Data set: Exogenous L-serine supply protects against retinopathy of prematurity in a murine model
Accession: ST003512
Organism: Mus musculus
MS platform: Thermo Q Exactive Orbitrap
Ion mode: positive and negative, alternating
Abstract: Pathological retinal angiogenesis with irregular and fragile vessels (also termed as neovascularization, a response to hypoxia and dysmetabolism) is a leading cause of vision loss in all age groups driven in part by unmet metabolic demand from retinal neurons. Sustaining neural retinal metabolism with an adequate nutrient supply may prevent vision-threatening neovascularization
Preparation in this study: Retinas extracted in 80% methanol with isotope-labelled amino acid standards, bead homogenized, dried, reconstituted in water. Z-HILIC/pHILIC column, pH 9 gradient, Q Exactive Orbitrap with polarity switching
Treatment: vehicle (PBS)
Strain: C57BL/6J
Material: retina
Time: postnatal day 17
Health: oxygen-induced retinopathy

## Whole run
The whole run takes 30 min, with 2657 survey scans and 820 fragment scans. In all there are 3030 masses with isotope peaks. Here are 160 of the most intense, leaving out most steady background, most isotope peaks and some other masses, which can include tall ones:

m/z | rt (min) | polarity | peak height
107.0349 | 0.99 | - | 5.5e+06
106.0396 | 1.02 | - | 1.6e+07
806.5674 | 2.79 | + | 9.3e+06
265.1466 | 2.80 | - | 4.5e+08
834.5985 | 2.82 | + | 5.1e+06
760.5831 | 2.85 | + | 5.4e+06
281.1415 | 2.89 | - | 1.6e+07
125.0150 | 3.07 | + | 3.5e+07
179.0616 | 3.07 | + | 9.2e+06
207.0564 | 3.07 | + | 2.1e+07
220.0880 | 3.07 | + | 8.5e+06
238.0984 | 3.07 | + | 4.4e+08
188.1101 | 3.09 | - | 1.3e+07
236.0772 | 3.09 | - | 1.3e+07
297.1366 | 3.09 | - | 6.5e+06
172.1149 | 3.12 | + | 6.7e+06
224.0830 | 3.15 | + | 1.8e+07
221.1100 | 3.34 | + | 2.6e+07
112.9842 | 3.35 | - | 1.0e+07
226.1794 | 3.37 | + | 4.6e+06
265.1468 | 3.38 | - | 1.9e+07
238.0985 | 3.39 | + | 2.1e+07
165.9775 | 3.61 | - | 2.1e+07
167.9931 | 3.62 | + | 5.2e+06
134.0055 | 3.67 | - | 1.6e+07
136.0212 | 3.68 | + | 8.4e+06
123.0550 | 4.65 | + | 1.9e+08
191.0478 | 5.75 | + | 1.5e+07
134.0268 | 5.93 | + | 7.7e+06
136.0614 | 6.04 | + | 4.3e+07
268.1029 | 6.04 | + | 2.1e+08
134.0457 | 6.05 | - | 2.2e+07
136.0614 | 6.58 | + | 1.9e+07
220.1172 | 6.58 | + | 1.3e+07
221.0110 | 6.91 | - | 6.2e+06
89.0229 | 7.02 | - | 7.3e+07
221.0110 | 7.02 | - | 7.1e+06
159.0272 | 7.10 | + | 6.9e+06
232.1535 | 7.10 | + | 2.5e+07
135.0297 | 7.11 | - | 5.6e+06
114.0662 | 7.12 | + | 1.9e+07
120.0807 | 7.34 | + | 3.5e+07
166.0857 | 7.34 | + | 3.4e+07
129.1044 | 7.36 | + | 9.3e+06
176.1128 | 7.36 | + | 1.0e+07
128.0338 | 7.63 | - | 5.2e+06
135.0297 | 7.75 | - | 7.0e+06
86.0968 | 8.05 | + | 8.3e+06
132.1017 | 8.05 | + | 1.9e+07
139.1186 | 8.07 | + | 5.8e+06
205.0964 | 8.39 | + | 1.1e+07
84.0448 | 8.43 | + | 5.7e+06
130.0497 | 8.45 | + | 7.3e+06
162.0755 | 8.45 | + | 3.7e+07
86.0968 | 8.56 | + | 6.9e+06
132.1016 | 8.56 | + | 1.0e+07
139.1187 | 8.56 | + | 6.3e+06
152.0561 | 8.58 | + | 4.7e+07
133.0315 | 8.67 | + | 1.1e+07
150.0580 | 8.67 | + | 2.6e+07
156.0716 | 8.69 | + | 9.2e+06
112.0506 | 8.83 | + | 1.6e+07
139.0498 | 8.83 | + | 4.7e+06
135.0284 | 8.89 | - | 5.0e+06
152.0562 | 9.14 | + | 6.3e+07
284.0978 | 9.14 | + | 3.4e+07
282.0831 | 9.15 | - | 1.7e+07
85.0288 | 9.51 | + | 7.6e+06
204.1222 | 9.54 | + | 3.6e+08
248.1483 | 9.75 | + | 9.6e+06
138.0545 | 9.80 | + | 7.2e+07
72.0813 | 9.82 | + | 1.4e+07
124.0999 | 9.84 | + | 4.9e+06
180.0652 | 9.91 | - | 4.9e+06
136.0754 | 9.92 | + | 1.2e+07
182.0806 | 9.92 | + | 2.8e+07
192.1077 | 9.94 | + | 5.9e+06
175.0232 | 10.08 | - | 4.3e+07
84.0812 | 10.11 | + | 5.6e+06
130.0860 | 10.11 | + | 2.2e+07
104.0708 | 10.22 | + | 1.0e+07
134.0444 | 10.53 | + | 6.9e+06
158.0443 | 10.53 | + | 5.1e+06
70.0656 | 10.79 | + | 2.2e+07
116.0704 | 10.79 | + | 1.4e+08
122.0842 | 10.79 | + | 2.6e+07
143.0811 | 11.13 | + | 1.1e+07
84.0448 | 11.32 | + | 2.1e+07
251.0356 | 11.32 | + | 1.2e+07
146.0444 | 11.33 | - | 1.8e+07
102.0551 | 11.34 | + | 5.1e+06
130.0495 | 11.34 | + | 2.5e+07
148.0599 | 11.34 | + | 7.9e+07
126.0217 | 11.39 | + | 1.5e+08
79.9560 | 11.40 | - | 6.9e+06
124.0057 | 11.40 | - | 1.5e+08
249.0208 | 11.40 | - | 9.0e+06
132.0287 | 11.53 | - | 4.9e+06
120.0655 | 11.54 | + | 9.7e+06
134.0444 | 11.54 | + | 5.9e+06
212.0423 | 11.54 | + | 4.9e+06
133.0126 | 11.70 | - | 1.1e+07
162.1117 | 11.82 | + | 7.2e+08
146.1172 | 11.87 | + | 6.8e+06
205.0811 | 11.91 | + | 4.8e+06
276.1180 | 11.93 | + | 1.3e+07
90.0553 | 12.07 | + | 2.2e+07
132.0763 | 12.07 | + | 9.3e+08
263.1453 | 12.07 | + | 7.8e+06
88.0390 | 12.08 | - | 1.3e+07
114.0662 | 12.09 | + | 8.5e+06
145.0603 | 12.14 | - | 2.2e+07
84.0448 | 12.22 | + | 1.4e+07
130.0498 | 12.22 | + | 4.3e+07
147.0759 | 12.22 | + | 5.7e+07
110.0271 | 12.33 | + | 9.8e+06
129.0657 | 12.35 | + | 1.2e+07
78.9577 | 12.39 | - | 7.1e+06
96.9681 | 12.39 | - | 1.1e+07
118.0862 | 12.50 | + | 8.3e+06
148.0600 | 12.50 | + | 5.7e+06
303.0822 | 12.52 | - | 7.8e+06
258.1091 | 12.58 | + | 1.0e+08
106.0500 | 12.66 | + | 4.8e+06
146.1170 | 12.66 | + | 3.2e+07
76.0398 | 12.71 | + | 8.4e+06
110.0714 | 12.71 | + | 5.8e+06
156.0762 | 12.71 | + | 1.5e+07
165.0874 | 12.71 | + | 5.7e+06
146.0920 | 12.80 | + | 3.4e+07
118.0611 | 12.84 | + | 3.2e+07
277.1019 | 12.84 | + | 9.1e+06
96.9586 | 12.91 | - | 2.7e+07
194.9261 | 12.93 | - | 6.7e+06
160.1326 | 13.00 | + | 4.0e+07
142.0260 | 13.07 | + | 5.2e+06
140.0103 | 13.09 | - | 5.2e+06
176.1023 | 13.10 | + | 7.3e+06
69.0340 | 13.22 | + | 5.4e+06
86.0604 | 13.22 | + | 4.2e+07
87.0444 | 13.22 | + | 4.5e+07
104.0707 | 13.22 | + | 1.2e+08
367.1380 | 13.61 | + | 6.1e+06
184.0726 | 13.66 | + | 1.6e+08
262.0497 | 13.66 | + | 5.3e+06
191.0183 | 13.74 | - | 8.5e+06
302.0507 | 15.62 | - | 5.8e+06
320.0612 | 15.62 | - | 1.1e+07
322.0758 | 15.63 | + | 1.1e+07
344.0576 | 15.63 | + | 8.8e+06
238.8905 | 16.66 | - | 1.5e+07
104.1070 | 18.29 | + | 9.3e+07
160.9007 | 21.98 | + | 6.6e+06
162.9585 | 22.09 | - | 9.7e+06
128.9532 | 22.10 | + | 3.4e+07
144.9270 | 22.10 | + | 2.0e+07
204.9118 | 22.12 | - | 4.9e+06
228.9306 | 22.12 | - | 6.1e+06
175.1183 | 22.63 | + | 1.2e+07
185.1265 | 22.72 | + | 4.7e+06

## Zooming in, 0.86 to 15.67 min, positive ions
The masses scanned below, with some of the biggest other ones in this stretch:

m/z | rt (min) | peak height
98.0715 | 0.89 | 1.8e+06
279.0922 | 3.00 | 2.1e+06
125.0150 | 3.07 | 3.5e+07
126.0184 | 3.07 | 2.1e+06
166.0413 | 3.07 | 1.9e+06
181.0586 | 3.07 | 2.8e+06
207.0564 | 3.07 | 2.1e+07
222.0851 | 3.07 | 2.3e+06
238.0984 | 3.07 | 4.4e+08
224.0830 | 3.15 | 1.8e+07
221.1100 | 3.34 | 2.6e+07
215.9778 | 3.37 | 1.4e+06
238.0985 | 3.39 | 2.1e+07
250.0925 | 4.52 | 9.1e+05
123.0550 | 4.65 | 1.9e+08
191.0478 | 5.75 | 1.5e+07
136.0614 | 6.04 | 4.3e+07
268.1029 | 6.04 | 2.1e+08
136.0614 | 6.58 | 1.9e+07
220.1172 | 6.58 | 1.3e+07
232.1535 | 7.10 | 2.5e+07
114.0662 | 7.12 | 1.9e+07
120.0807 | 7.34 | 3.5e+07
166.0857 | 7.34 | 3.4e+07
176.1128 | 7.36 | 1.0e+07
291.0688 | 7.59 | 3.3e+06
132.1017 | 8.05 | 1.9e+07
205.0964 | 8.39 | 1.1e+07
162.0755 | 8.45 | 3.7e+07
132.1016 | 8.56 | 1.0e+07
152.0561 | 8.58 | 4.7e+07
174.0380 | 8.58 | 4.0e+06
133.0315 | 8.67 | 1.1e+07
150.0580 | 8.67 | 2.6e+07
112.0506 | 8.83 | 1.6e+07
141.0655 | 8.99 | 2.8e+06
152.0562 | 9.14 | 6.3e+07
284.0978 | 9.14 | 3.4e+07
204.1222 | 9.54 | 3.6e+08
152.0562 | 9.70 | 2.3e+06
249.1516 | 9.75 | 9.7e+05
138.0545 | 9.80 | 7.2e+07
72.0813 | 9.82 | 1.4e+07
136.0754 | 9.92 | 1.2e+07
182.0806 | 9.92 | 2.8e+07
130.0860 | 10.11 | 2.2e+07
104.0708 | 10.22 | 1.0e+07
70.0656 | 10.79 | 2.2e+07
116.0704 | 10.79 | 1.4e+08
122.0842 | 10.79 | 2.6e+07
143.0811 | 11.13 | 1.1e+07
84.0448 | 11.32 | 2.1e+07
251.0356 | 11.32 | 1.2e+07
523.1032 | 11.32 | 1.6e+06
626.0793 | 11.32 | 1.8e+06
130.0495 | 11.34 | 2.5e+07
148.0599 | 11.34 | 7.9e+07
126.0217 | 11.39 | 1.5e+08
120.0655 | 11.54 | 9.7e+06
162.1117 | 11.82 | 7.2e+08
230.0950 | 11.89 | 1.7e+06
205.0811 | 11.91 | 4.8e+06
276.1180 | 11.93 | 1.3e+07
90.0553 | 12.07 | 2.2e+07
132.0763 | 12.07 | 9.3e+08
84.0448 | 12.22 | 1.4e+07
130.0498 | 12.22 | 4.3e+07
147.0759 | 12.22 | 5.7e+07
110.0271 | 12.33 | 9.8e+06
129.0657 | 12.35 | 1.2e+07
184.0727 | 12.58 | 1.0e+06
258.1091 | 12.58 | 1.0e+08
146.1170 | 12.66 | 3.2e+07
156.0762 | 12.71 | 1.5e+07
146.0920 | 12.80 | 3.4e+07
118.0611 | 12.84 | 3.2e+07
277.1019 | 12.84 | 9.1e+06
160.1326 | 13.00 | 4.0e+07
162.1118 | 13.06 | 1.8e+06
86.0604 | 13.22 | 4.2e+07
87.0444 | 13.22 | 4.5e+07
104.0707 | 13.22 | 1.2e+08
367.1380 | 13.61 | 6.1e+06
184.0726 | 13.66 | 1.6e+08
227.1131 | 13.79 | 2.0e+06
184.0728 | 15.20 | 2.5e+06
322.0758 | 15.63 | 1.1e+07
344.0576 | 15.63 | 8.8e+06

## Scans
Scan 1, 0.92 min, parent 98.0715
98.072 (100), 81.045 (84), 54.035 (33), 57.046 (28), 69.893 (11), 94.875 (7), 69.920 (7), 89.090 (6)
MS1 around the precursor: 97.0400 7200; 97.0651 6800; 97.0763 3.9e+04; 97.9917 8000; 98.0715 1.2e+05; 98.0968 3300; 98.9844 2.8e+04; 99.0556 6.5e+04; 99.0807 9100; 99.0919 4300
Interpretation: Losses from the precursor: NH3 to 81.045. Formula: undetermined. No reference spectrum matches.

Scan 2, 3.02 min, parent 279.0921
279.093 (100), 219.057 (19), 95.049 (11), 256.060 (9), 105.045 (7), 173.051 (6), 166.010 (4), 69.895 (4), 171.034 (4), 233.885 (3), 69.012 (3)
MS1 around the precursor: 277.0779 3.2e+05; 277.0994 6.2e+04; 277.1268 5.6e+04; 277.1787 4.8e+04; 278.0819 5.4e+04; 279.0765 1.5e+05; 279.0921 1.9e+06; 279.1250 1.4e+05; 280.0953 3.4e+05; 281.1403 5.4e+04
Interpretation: Best ion formula, uncertain: C18H16OP+. This spectrum alone may not be enough to confirm it.

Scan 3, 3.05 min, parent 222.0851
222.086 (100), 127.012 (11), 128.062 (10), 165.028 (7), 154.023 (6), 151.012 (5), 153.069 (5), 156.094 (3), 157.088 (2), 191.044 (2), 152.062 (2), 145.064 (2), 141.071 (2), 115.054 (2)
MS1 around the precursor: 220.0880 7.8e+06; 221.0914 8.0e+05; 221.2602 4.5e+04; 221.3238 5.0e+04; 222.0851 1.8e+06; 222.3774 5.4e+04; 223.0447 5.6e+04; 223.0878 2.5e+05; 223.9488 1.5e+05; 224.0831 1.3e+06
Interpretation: The ion is C13H15ClN+. What was isolated is the M+2 isotope of that ion.

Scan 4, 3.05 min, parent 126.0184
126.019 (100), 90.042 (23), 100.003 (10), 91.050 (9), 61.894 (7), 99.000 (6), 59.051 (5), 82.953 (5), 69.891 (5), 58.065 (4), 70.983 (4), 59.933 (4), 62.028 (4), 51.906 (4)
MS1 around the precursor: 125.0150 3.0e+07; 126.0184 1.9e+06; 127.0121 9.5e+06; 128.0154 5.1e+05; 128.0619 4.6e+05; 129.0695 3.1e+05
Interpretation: Best ion formula, uncertain: C7H6Cl+. What was isolated is the M+1 isotope of that ion.

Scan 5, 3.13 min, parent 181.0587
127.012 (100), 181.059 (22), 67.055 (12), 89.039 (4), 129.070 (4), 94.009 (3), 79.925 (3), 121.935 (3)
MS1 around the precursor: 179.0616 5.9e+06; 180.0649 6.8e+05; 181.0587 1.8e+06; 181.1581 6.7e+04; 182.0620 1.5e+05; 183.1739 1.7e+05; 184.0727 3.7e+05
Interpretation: The ion is C11H12Cl+. What was isolated is the M+2 isotope of that ion.

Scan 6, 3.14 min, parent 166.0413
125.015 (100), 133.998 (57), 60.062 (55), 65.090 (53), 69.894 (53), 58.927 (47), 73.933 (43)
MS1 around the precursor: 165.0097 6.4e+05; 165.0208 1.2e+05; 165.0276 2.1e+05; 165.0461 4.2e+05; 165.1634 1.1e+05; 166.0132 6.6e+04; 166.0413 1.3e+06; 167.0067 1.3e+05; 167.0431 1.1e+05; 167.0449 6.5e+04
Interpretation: The ion is C9H9ClN+. This ion alone may not settle the call. Some main peaks are unassigned, so the spectrum may be mixed.

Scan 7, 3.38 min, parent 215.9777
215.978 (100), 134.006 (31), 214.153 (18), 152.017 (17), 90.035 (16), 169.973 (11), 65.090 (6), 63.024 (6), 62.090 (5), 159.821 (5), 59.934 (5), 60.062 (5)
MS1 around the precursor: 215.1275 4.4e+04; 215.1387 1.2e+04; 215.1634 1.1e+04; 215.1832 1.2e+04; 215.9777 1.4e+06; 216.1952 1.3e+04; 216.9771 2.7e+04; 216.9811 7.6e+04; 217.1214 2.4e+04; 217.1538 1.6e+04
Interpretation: Tentatively 2-Benzothiazolesulfonic acid, O=S(=O)(O)c1nc2ccccc2s1 (C7H5NO3S2, [M+H]+). Estimated probability 0.67.
Chance of each structure for C7H5NO3S2 [M+H]+: 0.67 2-Benzothiazolesulfonic acid, O=S(=O)(O)c1nc2ccccc2s1; 0.33 not listed
Peak assignments: 63.024 C5H3+; 90.035 C6H4N+; 134.006 C7H4NS+; 152.017 C7H6NOS+; 169.973 C6H4NOS2+; 215.978 C7H6NO3S2+ precursor

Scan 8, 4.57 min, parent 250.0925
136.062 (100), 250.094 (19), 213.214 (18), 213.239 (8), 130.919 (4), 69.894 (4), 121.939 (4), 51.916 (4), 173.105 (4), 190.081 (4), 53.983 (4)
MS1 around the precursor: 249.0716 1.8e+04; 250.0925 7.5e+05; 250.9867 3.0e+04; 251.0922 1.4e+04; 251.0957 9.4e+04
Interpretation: Formula: undetermined. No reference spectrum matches.

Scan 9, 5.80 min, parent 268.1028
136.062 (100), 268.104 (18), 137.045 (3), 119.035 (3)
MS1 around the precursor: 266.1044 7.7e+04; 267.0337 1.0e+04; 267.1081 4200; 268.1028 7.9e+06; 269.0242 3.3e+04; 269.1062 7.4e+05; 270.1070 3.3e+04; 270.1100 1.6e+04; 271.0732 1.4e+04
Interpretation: Likely Adenosine, Nc1ncnc2c1ncn2C1OC(CO)C(O)C1O (C10H13N5O4, [M+H]+). Estimated probability 0.84. Class: Purine nucleosides.
Chance of each structure for C10H13N5O4 [M+H]+: 0.84 Adenosine, Nc1ncnc2c1ncn2C1OC(CO)C(O)C1O; 0.16 not listed
Peak assignments: 136.062 C5H6N5+ protonated adenine; 268.104 C10H14N5O4+ precursor

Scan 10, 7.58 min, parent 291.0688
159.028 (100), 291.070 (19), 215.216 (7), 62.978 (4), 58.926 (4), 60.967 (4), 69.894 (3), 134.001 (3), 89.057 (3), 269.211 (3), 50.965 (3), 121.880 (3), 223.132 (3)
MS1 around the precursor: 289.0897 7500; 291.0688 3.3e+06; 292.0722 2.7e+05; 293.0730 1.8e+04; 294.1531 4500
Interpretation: Tentatively Inosine, O=c1nc[nH]c2c1ncn2C1OC(CO)C(O)C1O or a related isomer (C10H12N4O5, [M+Na]+). Estimated probability 0.56.
Chance of each structure for C10H12N4O5 [M+Na]+: 0.34 Inosine, O=c1nc[nH]c2c1ncn2C1OC(CO)C(O)C1O; 0.66 not listed
Peak assignments: 159.028 C5H4N4NaO+; 291.070 C10H12N4NaO5+ precursor

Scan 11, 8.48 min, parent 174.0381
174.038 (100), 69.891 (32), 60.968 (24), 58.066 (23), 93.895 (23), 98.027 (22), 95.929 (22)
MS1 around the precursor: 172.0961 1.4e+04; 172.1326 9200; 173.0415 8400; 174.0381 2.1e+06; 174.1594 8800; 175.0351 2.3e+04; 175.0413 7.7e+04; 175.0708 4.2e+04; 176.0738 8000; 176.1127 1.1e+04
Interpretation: The ion is C5H5N5NaO+. This ion alone may not settle the call. Some main peaks are unassigned, so the spectrum may be mixed.

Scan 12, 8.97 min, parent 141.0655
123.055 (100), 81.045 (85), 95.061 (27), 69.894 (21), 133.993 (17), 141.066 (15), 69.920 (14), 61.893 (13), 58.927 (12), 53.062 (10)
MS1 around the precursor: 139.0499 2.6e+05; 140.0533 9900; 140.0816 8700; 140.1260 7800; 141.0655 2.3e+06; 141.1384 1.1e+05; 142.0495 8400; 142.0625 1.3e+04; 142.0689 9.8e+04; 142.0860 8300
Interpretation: Tentatively imidazole propionate, O=C(O)CCc1c[nH]cn1 (C6H8N2O2, [M+H]+). Estimated probability 0.51. Class: Azoles.
Chance of each structure for C6H8N2O2 [M+H]+: 0.51 imidazole propionate, O=C(O)CCc1c[nH]cn1; 0.05 2-(1,2-dihydropyrazin-2-yl)acetic acid, O=C(O)CC1C=NC=CN1; 0.44 not listed
Peak assignments: 81.045 C4H5N2+; 95.061 C5H7N2+; 123.055 C6H7N2O+; 141.066 C6H9N2O2+ precursor

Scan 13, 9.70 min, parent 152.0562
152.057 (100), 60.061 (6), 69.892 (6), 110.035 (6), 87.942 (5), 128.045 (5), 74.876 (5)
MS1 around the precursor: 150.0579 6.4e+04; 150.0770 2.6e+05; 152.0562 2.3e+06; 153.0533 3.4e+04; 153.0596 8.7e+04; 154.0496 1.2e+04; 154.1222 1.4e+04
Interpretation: Best ion formula, uncertain: C5H6N5O+.

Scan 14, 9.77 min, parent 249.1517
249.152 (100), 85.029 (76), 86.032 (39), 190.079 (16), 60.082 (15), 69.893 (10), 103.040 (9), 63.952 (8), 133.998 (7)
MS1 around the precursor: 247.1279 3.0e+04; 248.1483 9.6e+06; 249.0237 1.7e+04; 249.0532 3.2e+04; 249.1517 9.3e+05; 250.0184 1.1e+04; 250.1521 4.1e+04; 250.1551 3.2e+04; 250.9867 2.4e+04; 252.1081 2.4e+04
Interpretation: A weak lead: CAR 4:0;O, C11H21NO5, [M+H]+. What was isolated is the M+1 isotope of that ion. Estimated probability 0.67.

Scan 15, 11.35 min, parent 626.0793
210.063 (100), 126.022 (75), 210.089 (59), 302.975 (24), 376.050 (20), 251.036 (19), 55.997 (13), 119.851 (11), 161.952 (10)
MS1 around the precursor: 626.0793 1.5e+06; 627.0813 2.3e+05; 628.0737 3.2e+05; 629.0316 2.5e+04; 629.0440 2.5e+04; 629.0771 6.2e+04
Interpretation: Candidate ion formulas, none certain: C17H30N3O16P2S+ 0.23. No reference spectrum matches.

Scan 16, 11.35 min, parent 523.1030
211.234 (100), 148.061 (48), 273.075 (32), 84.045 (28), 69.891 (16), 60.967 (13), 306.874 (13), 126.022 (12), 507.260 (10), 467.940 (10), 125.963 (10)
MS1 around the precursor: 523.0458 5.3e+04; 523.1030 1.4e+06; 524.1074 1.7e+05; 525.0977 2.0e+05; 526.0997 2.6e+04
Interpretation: Formula: undetermined. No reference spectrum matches.

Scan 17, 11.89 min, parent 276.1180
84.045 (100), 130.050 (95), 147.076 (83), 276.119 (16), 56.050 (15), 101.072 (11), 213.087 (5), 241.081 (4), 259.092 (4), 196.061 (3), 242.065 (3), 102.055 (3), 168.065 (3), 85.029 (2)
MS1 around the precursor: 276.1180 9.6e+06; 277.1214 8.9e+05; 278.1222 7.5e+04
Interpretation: The ion is C10H18N3O6+. Estimated probability 1.00. Class: Carboxylic acids and derivatives.
Peak assignments: 56.050 C3H6N+; 84.045 C4H6NO+; 101.072 C4H9N2O+; 130.050 C5H8NO3+; 147.076 C5H11N2O3+; 213.087 C9H13N2O4+; 276.119 C10H18N3O6+ precursor

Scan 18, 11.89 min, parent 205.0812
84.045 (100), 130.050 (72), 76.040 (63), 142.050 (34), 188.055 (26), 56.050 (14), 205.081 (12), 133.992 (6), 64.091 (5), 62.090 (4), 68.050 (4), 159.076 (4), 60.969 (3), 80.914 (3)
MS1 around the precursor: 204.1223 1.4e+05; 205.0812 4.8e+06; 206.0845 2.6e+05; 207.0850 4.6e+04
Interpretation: Neutral formula C7H12N2O5 ([M+H]+); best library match Glutamylglycine, SMILES O=C(O)CNC(=O)CCC(N)C(=O)O. Class: Carboxylic acids and derivatives.
Peak assignments: 56.050 C3H6N+; 68.050 C4H6N+; 76.040 C2H6NO2+; 84.045 C4H6NO+; 130.050 C5H8NO3+; 142.050 C6H8NO3+; 188.055 C7H10NO5+; 205.081 C7H13N2O5+ precursor

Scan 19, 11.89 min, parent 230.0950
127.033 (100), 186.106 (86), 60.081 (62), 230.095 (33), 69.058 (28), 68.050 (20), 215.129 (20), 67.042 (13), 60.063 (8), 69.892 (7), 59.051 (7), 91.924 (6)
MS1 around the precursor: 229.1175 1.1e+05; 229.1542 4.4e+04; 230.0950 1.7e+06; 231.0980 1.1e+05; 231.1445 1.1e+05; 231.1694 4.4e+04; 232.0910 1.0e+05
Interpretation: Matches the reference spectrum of Ergothioneine. Formula C9H16N3O2S, ion [M]+, structure C[N+](C)(C)C(Cc1c[nH]c(=S)[nH]1)C(=O)O. Compound class: Organic acids and derivatives > Carboxylic acids and derivatives.
Peak assignments: 60.081 C3H10N+ protonated trimethylamine; 68.050 C4H6N+; 127.033 C5H7N2S+; 186.106 C8H16N3S+; 230.095 C9H16N3O2S+ precursor

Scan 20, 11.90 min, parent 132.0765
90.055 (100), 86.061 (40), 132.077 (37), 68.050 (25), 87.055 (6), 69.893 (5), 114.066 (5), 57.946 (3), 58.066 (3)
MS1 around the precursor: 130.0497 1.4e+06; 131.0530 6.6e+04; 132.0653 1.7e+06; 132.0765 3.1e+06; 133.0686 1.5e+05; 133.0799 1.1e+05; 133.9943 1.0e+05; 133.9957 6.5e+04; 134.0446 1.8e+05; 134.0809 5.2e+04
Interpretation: Creatine, C4H9N3O2, [M+H]+, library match (level 2). SMILES CN(CC(=O)O)C(=N)N. (Organic acids and derivatives > Carboxylic acids and derivatives).
Peak assignments: 58.066 C3H8N+; 87.055 C3H7N2O+; 90.055 C3H8NO2+; 114.066 C4H8N3O+; 132.077 C4H10N3O2+ precursor

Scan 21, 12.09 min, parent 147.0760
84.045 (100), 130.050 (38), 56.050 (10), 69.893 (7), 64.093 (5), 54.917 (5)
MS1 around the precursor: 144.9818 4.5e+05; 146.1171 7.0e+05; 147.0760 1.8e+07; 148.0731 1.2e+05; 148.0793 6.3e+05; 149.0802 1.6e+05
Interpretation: C5H10N2O3, seen as [M+H]+; assigned to Glutamine, NC(=O)CCC(N)C(=O)O. Estimated probability 0.92. Class: Carboxylic acids and derivatives.
Chance of each structure for C5H10N2O3 [M+H]+: 0.92 Glutamine, NC(=O)CCC(N)C(=O)O; 0.08 not listed
Peak assignments: 56.050 C3H6N+; 84.045 C4H6NO+; 130.050 C5H8NO3+

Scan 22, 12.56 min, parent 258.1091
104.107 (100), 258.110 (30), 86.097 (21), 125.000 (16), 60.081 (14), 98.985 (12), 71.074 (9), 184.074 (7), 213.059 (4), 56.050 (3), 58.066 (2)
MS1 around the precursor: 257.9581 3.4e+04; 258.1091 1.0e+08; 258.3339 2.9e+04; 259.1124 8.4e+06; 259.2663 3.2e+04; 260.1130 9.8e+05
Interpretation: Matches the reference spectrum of Glycero-3-phosphocholine. Formula C8H20NO6P, ion [M+H]+, structure C[N+](C)(C)CCOP(=O)([O-])OCC(O)CO. Belongs to Lipids and lipid-like molecules > Glycerophospholipids.
Peak assignments: 56.050 C3H6N+; 58.066 C3H8N+; 60.081 C3H10N+; 86.097 C5H12N+; 98.985 H4O4P+; 104.107 C5H14NO+; 125.000 C2H6O4P+; 184.074 C5H15NO4P+; 258.110 C8H21NO6P+ precursor

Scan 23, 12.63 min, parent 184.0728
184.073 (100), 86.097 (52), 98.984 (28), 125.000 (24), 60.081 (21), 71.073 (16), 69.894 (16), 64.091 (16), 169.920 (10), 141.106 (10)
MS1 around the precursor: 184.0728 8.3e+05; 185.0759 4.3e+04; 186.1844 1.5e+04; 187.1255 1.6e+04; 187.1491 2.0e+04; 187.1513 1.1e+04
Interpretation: C5H15NO4P, seen as [M]+; assigned to Phosphocholine, C[N+](C)(C)CCOP(=O)([O-])O. Estimated probability 0.94.
Chance of each structure for C5H14NO4P [M]+: 0.94 Phosphocholine, C[N+](C)(C)CCOP(=O)([O-])O; 0.06 not listed
Peak assignments: 60.081 C3H10N+ protonated trimethylamine; 86.097 C5H12N+; 98.984 H4O4P+; 125.000 C2H6O4P+; 184.073 C5H15NO4P+ precursor

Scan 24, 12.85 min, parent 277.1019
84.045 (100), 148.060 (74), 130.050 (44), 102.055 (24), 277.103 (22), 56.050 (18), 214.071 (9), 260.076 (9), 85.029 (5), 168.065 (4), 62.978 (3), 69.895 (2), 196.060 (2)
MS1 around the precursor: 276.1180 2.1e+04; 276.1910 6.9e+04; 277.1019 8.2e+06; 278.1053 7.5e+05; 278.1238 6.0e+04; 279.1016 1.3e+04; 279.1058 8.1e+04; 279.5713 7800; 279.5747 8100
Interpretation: [M+H]+, C10H16N2O7, NC(CCC(=O)NC(CCC(=O)O)C(=O)O)C(=O)O, .gamma.-Glutamyl-L-glutamic Acid [level 2]. Compound class: Organic acids and derivatives / Carboxylic acids and derivatives.
Peak assignments: 56.050 C3H6N+; 84.045 C4H6NO+; 85.029 C4H5O2+; 102.055 C4H8NO2+; 130.050 C5H8NO3+; 148.060 C5H10NO4+; 168.065 C8H10NO3+; 196.060 C9H10NO4+; 214.071 C9H12NO5+; 260.076 C10H14NO7+; 277.103 C10H17N2O7+ precursor

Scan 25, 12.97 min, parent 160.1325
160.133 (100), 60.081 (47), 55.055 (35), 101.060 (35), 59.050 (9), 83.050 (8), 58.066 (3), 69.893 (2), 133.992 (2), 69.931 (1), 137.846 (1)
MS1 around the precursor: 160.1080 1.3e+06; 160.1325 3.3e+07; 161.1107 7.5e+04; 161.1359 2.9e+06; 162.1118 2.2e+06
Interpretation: The ion is C8H18NO2+. Estimated probability 1.00.
Peak assignments: 55.055 C4H7+; 58.066 C3H8N+; 59.050 C3H7O+; 60.081 C3H10N+; 83.050 C5H7O+; 101.060 C5H9O2+; 160.133 C8H18NO2+ precursor

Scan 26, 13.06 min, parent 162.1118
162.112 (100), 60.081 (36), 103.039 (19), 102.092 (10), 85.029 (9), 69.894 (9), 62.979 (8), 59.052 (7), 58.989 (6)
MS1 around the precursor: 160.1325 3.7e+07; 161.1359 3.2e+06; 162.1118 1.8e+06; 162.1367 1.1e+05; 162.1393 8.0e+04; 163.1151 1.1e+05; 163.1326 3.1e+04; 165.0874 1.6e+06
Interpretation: The ion is C7H16NO3+. Estimated probability 1.00.
Peak assignments: 60.081 C3H10N+; 85.029 C4H5O2+; 102.092 C5H12NO+; 103.039 C4H7O3+; 162.112 C7H16NO3+ precursor

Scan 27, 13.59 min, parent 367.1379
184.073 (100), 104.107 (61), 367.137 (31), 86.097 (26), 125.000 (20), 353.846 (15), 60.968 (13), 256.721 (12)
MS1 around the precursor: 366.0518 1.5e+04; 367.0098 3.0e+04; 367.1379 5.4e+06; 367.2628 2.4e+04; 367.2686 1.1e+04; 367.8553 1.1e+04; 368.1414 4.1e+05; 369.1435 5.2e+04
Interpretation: The ion is C10H29N2O8P2+. This ion alone may not settle the call. Estimated probability 0.98.
Peak assignments: 86.097 C5H12N+; 104.107 C5H14NO+; 125.000 C2H6O4P+; 184.073 C5H15NO4P+; 367.137 C10H29N2O8P2+ precursor

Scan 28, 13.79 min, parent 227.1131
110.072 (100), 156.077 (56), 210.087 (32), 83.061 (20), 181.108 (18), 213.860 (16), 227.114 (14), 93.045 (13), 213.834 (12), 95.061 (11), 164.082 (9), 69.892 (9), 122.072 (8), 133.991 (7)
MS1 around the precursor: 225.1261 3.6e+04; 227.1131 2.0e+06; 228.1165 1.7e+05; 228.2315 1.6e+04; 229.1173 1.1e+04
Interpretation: Carnosine, C9H14N4O3, [M+H]+, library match (level 2). SMILES C(=O)(O)C(Cc1c[nH]cn1)NC(=O)CCN. Class: Organic acids and derivatives / Peptidomimetics.
Peak assignments: 83.061 C4H7N2+; 93.045 C5H5N2+; 95.061 C5H7N2+; 110.072 C5H8N3+ histidine immonium; 122.072 C6H8N3+; 156.077 C6H10N3O2+; 164.082 C8H10N3O+; 181.108 C8H13N4O+; 210.087 C9H12N3O3+; 227.114 C9H15N4O3+ precursor

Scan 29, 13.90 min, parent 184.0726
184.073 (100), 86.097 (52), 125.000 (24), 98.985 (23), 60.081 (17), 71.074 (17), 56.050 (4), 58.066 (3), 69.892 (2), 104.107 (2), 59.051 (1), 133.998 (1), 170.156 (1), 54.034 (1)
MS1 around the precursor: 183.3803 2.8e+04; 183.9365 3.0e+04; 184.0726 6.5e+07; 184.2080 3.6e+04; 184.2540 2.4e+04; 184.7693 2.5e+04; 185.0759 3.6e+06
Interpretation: The ion is C5H15NO4P+. Estimated probability 1.00.
Peak assignments: 56.050 C3H6N+; 58.066 C3H8N+; 60.081 C3H10N+; 86.097 C5H12N+; 98.985 H4O4P+; 125.000 C2H6O4P+; 184.073 C5H15NO4P+ precursor

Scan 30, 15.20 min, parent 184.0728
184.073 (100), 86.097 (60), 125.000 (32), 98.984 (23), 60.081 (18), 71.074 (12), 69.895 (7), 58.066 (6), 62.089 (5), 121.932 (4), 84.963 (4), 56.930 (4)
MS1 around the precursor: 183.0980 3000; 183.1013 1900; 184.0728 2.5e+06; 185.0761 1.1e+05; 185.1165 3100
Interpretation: The ion is C5H15NO4P+. Estimated probability 1.00.
Peak assignments: 58.066 C3H8N+; 60.081 C3H10N+; 86.097 C5H12N+; 98.984 H4O4P+; 125.000 C2H6O4P+; 184.073 C5H15NO4P+ precursor

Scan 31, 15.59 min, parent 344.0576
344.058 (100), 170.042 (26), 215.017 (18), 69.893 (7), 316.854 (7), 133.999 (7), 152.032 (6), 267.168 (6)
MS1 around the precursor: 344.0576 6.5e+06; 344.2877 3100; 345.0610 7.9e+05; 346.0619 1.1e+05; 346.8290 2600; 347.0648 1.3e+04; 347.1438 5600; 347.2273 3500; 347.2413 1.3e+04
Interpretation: Ion C11H15NNaO10+, likely [M+Na]+ of C11H15NO10; structure open. Estimated probability 0.91. Class: Carboxylic acids and derivatives.
Chance of each structure for C11H15NO10 [M+Na]+: 0.16 O=C(O)CCC(NC(=O)CC(O)(CC(=O)O)C(=O)O)C(=O)O; 0.05 O=C(O)CCC(NC(=O)C(O)(CC(=O)O)CC(=O)O)C(=O)O; 0.05 NC(CCC(=O)OC(CC(=O)O)(CC(=O)O)C(=O)O)C(=O)O; 0.04 NC(CCC(=O)O)C(=O)OC(CC(=O)O)(CC(=O)O)C(=O)O; 0.70 not listed
Peak assignments: 152.032 C5H7NNaO3+; 170.042 C5H9NNaO4+; 215.017 C6H8NaO7+; 344.058 C11H15NNaO10+ precursor

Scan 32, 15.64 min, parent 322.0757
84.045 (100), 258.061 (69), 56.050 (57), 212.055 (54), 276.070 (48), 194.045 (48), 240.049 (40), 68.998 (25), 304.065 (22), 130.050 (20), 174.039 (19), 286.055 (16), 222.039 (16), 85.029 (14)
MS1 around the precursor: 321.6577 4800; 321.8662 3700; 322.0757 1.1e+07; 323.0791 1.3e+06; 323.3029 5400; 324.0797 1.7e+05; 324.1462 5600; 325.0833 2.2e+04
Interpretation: Appears at about the same time as scan 31, and the two masses fit one molecule, C11H15NO10, as [M+Na]+ there and [M+H]+ here. That would make the ion C11H16NO10+.
Chance of each structure for C11H15NO10 [M+H]+: 0.37 O=C(O)CCC(NC(=O)CC(O)(CC(=O)O)C(=O)O)C(=O)O; 0.11 O=C(O)CCC(NC(=O)C(O)(CC(=O)O)CC(=O)O)C(=O)O; 0.06 NC(CCC(=O)O)C(=O)OC(CC(=O)O)(CC(=O)O)C(=O)O; 0.46 not listed
Peak assignments: 56.050 C3H6N+; 68.998 C3HO2+; 84.045 C4H6NO+; 85.029 C4H5O2+; 130.050 C5H8NO3+; 174.039 C6H8NO5+; 194.045 C9H8NO4+; 212.055 C9H10NO5+; 222.039 C10H8NO5+; 258.061 C10H12NO7+; 286.055 C11H12NO8+

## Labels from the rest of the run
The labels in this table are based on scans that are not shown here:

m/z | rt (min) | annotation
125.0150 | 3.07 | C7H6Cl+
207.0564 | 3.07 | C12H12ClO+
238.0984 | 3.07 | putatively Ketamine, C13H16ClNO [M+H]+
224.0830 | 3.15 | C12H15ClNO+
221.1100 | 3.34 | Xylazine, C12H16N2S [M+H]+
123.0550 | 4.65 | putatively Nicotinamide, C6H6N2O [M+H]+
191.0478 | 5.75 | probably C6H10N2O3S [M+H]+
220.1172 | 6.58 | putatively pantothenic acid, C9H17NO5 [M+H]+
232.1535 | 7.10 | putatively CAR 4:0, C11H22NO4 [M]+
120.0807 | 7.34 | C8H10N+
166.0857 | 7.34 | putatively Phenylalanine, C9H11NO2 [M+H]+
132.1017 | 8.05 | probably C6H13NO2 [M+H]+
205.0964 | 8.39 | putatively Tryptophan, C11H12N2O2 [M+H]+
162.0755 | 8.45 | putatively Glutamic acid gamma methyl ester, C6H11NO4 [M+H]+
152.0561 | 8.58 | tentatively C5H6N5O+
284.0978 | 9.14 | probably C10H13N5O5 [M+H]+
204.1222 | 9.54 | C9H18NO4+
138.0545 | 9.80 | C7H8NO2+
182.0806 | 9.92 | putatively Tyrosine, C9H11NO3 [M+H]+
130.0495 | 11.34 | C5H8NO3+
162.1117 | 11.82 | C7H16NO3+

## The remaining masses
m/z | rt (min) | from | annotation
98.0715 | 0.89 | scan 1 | unassigned
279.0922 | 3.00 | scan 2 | tentatively C18H16OP+
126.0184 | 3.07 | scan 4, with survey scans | probably an isotope peak of 125.0150
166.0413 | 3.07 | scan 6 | probably C9H9ClN+ (the spectrum may be mixed)
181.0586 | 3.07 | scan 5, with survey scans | probably an isotope peak of 179.0616
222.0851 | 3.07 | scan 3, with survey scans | probably an isotope peak of 220.0880
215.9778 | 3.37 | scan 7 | tentatively 2-Benzothiazolesulfonic acid, C7H5NO3S2 [M+H]+, usually a lab contaminant
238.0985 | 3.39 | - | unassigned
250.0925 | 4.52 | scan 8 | unassigned
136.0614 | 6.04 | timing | probably an in-source fragment of the molecule that gives 268.1029 (likely Adenosine)
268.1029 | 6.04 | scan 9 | likely Adenosine, C10H13N5O4 [M+H]+
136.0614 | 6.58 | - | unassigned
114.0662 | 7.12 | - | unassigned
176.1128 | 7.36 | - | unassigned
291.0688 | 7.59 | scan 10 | tentatively Inosine or an isomer, C10H12N4O5 [M+Na]+
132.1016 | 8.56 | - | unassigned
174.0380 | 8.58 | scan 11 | probably C5H5N5NaO+ (the spectrum may be mixed)
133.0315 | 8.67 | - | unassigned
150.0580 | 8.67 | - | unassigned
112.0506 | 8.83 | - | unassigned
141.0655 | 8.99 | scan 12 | tentatively imidazole propionate, C6H8N2O2 [M+H]+
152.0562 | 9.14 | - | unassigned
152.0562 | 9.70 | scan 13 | tentatively C5H6N5O+
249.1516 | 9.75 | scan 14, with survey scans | probably an isotope peak of 248.1483
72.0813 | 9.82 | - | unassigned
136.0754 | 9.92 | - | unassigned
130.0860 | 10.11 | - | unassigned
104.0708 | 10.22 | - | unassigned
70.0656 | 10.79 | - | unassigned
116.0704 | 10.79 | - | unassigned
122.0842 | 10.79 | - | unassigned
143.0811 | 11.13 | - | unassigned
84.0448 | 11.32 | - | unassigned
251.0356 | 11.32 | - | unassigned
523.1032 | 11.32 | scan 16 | unassigned
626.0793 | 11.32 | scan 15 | unassigned
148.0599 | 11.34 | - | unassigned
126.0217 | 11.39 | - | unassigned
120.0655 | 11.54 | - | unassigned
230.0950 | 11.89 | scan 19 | putatively Ergothioneine, C9H16N3O2S [M]+
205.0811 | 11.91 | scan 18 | putatively Glutamylglycine, C7H12N2O5 [M+H]+
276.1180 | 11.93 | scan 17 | C10H18N3O6+
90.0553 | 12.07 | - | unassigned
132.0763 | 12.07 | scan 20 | putatively Creatine, C4H9N3O2 [M+H]+
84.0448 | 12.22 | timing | probably an in-source fragment of the molecule that gives 147.0759 (Glutamine)
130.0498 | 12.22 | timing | probably [M+H-NH3]+ of the molecule that gives 147.0759 (Glutamine)
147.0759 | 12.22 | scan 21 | Glutamine, C5H10N2O3 [M+H]+
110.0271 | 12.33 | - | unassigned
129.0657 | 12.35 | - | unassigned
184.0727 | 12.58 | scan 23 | Phosphocholine, C5H15NO4P [M]+
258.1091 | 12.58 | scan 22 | putatively Glycero-3-phosphocholine, C8H20NO6P [M+H]+
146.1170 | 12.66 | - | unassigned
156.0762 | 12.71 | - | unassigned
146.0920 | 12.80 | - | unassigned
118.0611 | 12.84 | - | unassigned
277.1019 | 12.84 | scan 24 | putatively .gamma.-Glutamyl-L-glutamic Acid, C10H16N2O7 [M+H]+
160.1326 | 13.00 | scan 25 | C8H18NO2+
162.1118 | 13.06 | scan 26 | C7H16NO3+
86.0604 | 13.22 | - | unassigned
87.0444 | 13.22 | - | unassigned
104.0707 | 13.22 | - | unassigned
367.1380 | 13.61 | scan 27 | probably C10H29N2O8P2+
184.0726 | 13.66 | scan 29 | C5H15NO4P+
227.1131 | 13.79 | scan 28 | putatively Carnosine, C9H14N4O3 [M+H]+
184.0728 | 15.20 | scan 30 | C5H15NO4P+
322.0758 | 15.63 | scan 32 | probably C11H15NO10 [M+H]+
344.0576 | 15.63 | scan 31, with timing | probably [M+Na]+ of the molecule that gives 322.0758 (C11H15NO10)

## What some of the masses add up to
- At 6.04 min, 2 masses probably come from one molecule, likely Adenosine (C10H13N5O4): 268.1029 [M+H]+ and 136.0614 fragment.
- At 12.22 min, 3 masses probably come from one molecule, Glutamine (C5H10N2O3): 147.0759 [M+H]+, 130.0498 [M+H-NH3]+ and 84.0448 fragment.
- At 15.63 min, 2 masses probably come from one molecule, C11H15NO10: 322.0758 [M+H]+ and 344.0576 [M+Na]+.